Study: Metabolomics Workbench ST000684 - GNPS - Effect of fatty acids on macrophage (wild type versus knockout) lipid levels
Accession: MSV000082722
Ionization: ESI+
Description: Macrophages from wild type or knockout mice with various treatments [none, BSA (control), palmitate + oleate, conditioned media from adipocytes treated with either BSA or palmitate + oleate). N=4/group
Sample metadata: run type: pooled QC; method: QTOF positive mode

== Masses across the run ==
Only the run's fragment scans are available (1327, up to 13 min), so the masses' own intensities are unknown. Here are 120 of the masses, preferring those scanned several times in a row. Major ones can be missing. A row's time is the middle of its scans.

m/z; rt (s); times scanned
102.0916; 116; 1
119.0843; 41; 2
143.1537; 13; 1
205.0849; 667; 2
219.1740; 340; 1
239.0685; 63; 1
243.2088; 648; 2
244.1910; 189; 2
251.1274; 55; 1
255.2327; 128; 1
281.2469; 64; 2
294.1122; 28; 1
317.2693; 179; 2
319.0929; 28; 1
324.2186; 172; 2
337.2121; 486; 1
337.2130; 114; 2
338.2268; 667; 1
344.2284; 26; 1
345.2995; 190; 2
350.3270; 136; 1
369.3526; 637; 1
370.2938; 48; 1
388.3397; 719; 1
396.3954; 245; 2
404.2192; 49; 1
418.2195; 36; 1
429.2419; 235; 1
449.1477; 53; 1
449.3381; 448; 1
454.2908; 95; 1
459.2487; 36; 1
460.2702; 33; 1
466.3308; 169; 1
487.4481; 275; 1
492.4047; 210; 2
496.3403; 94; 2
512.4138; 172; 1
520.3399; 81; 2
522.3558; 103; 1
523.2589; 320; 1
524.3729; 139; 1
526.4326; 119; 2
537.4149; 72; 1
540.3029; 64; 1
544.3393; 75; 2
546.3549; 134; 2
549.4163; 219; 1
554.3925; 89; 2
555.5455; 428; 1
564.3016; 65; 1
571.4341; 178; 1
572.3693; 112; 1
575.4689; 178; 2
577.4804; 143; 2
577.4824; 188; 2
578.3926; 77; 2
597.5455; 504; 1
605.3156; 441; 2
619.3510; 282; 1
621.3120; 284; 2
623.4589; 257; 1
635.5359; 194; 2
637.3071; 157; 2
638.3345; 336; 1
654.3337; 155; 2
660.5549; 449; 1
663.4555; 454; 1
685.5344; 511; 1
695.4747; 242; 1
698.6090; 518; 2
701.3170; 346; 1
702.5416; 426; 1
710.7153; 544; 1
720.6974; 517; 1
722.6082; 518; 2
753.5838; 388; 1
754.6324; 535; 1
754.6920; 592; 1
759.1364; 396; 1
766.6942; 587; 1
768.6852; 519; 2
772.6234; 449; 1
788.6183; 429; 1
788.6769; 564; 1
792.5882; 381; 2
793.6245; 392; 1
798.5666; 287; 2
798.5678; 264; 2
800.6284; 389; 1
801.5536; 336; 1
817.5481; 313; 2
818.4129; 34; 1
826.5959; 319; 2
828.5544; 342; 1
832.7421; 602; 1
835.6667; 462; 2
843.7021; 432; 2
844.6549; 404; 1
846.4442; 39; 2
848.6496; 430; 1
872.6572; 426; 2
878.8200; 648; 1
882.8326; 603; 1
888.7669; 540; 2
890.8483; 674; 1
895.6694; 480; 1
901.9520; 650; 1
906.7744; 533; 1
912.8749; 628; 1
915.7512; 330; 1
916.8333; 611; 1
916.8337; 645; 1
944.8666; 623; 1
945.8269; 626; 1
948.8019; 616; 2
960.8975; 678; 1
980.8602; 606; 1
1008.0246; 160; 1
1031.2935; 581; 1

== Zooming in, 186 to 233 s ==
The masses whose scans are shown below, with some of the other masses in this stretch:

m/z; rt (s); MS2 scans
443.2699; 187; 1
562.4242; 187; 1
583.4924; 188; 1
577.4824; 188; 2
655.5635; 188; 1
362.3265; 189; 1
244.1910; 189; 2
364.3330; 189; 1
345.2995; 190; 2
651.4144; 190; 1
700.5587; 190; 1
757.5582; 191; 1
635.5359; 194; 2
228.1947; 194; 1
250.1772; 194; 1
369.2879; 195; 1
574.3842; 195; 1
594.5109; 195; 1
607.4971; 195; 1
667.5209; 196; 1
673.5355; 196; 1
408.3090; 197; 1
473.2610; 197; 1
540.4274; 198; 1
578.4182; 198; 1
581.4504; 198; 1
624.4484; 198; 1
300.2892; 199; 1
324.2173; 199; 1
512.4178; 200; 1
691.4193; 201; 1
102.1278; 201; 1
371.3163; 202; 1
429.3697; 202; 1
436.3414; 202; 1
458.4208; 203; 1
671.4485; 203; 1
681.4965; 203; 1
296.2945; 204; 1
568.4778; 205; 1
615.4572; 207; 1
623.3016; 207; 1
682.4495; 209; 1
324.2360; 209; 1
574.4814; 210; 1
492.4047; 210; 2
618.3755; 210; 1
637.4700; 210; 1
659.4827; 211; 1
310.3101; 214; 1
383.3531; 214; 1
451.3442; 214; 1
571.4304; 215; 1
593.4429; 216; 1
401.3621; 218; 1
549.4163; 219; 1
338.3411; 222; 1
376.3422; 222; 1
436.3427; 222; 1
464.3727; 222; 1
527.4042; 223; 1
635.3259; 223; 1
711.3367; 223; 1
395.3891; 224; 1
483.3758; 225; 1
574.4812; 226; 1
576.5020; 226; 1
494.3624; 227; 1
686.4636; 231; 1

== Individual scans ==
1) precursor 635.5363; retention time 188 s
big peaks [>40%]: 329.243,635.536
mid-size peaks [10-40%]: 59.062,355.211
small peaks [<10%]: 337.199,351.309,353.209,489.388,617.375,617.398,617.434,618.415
Ion formula probably C38H71N2O5+. Another ion of the same compound would help confirm this.
Peak assignments:
  635.536: C38H71N2O5+ precursor
  353.209: C18H29N2O5+
  337.199: C19H29O5+
  329.243: C17H33N2O4+

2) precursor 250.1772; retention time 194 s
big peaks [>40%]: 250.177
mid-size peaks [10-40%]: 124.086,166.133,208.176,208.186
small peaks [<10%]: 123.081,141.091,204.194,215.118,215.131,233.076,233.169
The ion is C13H25NNaO2+. Another ion of the same compound would help confirm this.

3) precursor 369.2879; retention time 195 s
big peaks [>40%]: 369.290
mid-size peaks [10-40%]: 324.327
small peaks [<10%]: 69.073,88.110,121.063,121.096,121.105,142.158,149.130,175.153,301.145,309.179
Ion formula probably C20H43NaO2P+. Another ion of the same compound would help confirm this.

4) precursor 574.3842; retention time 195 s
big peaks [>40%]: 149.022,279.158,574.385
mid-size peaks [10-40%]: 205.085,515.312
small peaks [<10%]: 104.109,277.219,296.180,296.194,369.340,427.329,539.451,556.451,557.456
C28H58NNaO7P+; most likely C28H58NO7P as [M+Na]+. No structure assigned. Class: Glycerophospholipids.
Peak assignments:
  574.385: C28H58NNaO7P+ precursor
  515.312: C25H49NaO7P+ loss of C3H9N
  279.158: C16H23O4+
  205.085: C12H13O3+
  149.022: C8H5O3+

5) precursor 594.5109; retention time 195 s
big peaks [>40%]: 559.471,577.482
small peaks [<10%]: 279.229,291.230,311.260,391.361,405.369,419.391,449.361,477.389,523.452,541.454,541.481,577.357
C36H68NO5+; most likely C36H64O5 as [M+NH4]+. No structure assigned.
Peak assignments:
  577.482: C36H65O5+ loss of NH3
  559.471: C36H63O4+ loss of H2O + NH3
  523.452: C36H59O2+

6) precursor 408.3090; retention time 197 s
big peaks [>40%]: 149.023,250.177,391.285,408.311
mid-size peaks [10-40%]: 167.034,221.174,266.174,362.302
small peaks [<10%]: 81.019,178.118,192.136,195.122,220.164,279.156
C24H42NO4+; most likely C24H38O4 as [M+NH4]+. No structure assigned. Class: Benzene and substituted derivatives.
Peak assignments:
  408.311: C24H42NO4+ precursor
  391.285: C24H39O4+ loss of NH3
  362.302: C23H40NO2+ loss of CH2O2
  266.174: C15H24NO3+
  221.174: C11H25O4+
  167.034: C8H7O4+
  149.023: C8H5O3+

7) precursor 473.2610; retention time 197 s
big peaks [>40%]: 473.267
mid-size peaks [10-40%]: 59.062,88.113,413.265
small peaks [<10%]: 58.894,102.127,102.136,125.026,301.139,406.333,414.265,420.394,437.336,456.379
By mass alone: 102.127 C6H16N+, 88.113 C5H14N+.

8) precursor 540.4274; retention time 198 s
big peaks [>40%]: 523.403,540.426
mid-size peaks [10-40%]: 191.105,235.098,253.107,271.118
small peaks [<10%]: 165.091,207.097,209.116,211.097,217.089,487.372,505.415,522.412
Ion formula probably C31H58NO6+.
Peak assignments:
  540.426: C31H58NO6+ precursor
  522.412: C31H56NO5+ loss of H2O
  271.118: C13H19O6+
  253.107: C13H17O5+
  211.097: C11H15O4+
  209.116: C12H17O3+
  191.105: C12H15O2+
  165.091: C10H13O2+

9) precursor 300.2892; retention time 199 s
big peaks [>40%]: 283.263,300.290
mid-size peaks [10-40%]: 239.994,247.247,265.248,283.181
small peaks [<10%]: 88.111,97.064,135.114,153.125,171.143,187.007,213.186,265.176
The ion is C18H38NO2+. A better scan would help confirm this.

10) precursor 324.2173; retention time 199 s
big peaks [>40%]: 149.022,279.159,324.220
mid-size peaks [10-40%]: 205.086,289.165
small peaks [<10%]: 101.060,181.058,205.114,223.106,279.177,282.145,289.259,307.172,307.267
Mass differences fit C2H7N to 279.159. Formula candidates: C18H30NO4+, score 0.60. If C18H30NO4+: peaks explained: 279.159 C16H23O4+, 149.022 C8H5O3+, 101.060 C5H9O2+.

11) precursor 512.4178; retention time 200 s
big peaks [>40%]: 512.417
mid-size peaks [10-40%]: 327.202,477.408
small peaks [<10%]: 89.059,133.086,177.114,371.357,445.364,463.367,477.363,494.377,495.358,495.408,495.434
Ion formula probably C26H58NO8+.
Structure candidates for C26H54O8 [M+NH4]+, most likely first:
  Dodecylheptaglycol, CCCCCCCCCCCCOCCOCCOCCOCCOCCOCCOCCO, p=0.39
  other, p=0.61
Peak assignments:
  512.417: C26H58NO8+ precursor
  327.202: C14H31O8+
  133.086: C6H13O3+
  89.059: C4H9O2+

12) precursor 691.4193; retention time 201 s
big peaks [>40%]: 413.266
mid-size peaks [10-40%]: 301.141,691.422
The ion is C40H60NaO8+. A better scan would help confirm this.

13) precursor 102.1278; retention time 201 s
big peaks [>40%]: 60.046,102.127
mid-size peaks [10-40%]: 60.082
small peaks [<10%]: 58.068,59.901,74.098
Ion formula probably C6H16N+.

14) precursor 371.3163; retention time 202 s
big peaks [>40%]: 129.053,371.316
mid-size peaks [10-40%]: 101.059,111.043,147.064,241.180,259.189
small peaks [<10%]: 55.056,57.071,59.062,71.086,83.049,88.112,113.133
The ion is C22H43O4+.

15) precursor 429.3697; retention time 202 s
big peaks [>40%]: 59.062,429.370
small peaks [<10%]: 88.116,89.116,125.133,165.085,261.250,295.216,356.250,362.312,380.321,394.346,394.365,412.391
The ion is C24H49N2O4+. Another ion of the same compound would help confirm this.

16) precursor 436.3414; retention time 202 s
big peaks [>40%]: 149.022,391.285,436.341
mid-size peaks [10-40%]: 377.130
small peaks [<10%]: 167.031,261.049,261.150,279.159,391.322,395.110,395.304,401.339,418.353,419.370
C26H46NO4+; most likely C26H42O4 as [M+NH4]+. No structure assigned. A better scan would help confirm this.
Peak assignments:
  436.341: C26H46NO4+ precursor
  395.304: C23H41NO4+•
  391.322: C25H43O3+ loss of CH3NO
  391.285: C24H39O4+ loss of C2H7N
  279.159: C16H23O4+
  149.022: C8H5O3+

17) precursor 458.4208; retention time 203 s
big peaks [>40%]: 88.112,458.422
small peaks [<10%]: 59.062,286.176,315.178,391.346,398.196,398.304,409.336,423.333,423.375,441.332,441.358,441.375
Ion formula probably C27H56NO4+. A better scan would help confirm this.
Peak assignments:
  458.422: C27H56NO4+ precursor
  88.112: C5H14N+

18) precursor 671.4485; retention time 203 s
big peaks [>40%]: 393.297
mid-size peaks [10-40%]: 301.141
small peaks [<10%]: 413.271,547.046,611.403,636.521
Ion formula probably C38H64NaO8+. A better scan would help confirm this.

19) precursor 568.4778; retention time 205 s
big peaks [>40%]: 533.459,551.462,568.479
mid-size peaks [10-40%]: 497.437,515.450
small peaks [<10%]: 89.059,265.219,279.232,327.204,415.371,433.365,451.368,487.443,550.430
The ion is C30H66NO8+. A better scan would help confirm this.

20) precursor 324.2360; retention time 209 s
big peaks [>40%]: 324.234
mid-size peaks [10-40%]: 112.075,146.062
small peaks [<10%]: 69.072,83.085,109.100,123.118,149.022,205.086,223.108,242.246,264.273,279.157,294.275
By mass alone: 123.118 C9H15+, 83.085 C6H11+.

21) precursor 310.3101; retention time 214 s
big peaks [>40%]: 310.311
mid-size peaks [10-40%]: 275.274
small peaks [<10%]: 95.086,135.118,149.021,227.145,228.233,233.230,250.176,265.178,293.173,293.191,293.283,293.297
Ion formula probably C20H40NO+.

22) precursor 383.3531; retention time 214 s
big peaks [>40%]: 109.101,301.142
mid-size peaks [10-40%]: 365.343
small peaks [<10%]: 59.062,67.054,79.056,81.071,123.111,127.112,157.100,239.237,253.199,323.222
Ion formula probably C24H47O3+.

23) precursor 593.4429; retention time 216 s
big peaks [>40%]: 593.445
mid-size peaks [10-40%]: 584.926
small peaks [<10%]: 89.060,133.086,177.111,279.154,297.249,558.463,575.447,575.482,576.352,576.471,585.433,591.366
By mass alone: 133.086 C6H13O3+, 89.060 C4H9O2+. Possible markers: 133.086 (polyethylene glycol unit), 89.060 (polyethylene glycol unit).

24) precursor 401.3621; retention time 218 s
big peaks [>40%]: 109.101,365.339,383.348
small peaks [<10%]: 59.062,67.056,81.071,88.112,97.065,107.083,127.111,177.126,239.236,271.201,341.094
Ion formula probably C24H49O4+. Another ion of the same compound would help confirm this.

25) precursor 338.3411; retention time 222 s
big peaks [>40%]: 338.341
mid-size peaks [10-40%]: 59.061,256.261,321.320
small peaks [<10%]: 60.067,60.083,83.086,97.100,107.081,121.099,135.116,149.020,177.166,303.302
Mass differences fit H2O + NH3 to 303.302. By mass alone: 135.116 C10H15+, 83.086 C6H11+, 59.061 C2H7N2+.

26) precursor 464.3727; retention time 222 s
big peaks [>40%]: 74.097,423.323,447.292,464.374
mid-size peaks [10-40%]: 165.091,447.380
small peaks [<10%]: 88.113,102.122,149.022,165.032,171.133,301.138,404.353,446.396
Likely siloxane background ion. A better scan would help confirm this.

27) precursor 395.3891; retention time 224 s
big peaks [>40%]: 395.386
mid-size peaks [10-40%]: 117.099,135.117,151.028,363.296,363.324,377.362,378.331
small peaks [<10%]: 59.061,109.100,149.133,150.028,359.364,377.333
Ion formula probably C26H51O2+. Another ion of the same compound would help confirm this.

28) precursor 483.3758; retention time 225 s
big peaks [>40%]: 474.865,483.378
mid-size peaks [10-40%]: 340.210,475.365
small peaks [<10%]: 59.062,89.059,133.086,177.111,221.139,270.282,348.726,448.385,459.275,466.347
Mass differences fit NH3 to 466.347. By mass alone: 133.086 C6H13O3+, 89.059 C4H9O2+. Possible markers: 133.086 (polyethylene glycol unit), 89.059 (polyethylene glycol unit).

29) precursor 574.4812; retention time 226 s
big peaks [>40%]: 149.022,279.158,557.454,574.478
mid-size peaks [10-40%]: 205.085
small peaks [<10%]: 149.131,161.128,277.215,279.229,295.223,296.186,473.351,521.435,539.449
Ion formula probably C36H64NO4+.
Peak assignments:
  574.478: C36H64NO4+ precursor
  557.454: C36H61O4+ loss of NH3
  539.449: C36H59O3+ loss of H2O + NH3
  279.158: C16H23O4+
  277.215: C18H29O2+
  205.085: C12H13O3+

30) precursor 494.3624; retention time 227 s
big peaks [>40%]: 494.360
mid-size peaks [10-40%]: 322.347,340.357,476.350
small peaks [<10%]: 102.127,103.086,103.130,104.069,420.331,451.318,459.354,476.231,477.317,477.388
Probably LPE O-20:1, C25H52NO6P, as [M+H]+. A better scan would help confirm this.
Peak assignments:
  494.360: C25H53NO6P+ precursor
  476.350: C25H51NO5P+ loss of H2O
  451.318: C23H48O6P+ loss of C2H5N
  340.357: C22H46NO+
  322.347: C22H44N+
  102.127: C6H16N+

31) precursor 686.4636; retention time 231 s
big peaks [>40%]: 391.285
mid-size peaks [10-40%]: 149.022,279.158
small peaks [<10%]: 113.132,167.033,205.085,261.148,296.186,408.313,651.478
Ion formula probably C40H64NO8+. Another ion of the same compound would help confirm this.
Peak assignments:
  391.285: C24H39O4+
  279.158: C16H23O4+
  205.085: C12H13O3+
  167.033: C8H7O4+
  149.022: C8H5O3+

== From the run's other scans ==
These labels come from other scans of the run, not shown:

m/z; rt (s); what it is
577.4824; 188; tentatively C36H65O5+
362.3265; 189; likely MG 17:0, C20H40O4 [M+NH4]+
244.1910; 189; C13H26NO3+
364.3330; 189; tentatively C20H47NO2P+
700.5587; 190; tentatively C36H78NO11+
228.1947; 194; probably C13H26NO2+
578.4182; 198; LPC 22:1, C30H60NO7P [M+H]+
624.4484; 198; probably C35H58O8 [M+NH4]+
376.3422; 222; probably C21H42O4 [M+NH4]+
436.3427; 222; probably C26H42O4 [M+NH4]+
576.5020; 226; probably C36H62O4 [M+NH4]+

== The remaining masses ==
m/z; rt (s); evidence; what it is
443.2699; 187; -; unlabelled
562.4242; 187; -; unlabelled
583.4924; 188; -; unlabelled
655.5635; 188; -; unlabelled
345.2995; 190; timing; probably [M+H]+ of the molecule that gives 362.3265 (likely MG 17:0)
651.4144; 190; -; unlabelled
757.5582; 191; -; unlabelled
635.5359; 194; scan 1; tentatively C38H71N2O5+
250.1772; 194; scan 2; probably C13H25NNaO2+
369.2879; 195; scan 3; tentatively C20H43NaO2P+
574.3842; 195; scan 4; probably C28H58NO7P [M+Na]+
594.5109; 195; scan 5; probably C36H64O5 [M+NH4]+
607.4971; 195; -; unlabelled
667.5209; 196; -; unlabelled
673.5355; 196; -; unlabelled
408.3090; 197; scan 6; probably C24H38O4 [M+NH4]+
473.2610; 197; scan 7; unlabelled
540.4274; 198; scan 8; tentatively C31H58NO6+
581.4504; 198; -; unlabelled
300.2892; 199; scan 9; probably C18H38NO2+
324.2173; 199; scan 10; unlabelled
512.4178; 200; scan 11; tentatively C26H58NO8+
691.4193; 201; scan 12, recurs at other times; probably C40H60NaO8+ (perhaps background, or a peak's tail)
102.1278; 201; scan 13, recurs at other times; tentatively C6H16N+ (perhaps background, or a peak's tail)
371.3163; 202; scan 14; probably C22H43O4+
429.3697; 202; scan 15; probably C24H49N2O4+
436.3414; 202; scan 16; probably C26H42O4 [M+NH4]+
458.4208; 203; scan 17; tentatively C27H56NO4+
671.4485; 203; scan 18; tentatively C38H64NaO8+
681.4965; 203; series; likely an ethoxylated polymer, one of a series 44.026 Da apart in neutral mass
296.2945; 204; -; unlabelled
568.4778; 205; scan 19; probably C30H66NO8+
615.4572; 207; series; likely an ethoxylated polymer, one of a series 44.026 Da apart in neutral mass
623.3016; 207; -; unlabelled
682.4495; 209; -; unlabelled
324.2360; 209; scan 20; unlabelled
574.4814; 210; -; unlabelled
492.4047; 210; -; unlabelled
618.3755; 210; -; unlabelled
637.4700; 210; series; likely an ethoxylated polymer, one of a series 44.026 Da apart in neutral mass
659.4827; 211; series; likely an ethoxylated polymer, one of a series 44.026 Da apart in neutral mass
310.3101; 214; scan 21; tentatively C20H40NO+
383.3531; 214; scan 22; tentatively C24H47O3+
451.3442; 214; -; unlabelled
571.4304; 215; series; likely an ethoxylated polymer, one of a series 44.026 Da apart in neutral mass
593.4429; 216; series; likely an ethoxylated polymer, one of a series 44.026 Da apart in neutral mass
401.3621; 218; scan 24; tentatively C24H49O4+
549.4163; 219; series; likely an ethoxylated polymer, one of a series 44.026 Da apart in neutral mass
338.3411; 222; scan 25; unlabelled
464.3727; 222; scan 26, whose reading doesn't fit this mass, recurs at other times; unlabelled (perhaps background, or a peak's tail)
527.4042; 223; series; likely an ethoxylated polymer, one of a series 44.026 Da apart in neutral mass
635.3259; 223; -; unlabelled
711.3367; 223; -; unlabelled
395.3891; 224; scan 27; tentatively C26H51O2+
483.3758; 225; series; likely an ethoxylated polymer, one of a series 44.026 Da apart in neutral mass
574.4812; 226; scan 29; tentatively C36H64NO4+
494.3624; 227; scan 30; likely LPE O-20:1, C25H52NO6P [M+H]+
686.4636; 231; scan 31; tentatively C40H64NO8+

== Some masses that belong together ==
- At 189 s, 2 masses probably come from one molecule, likely MG 17:0 (C20H40O4): 362.3265 [M+NH4]+ and 345.2995 [M+H]+.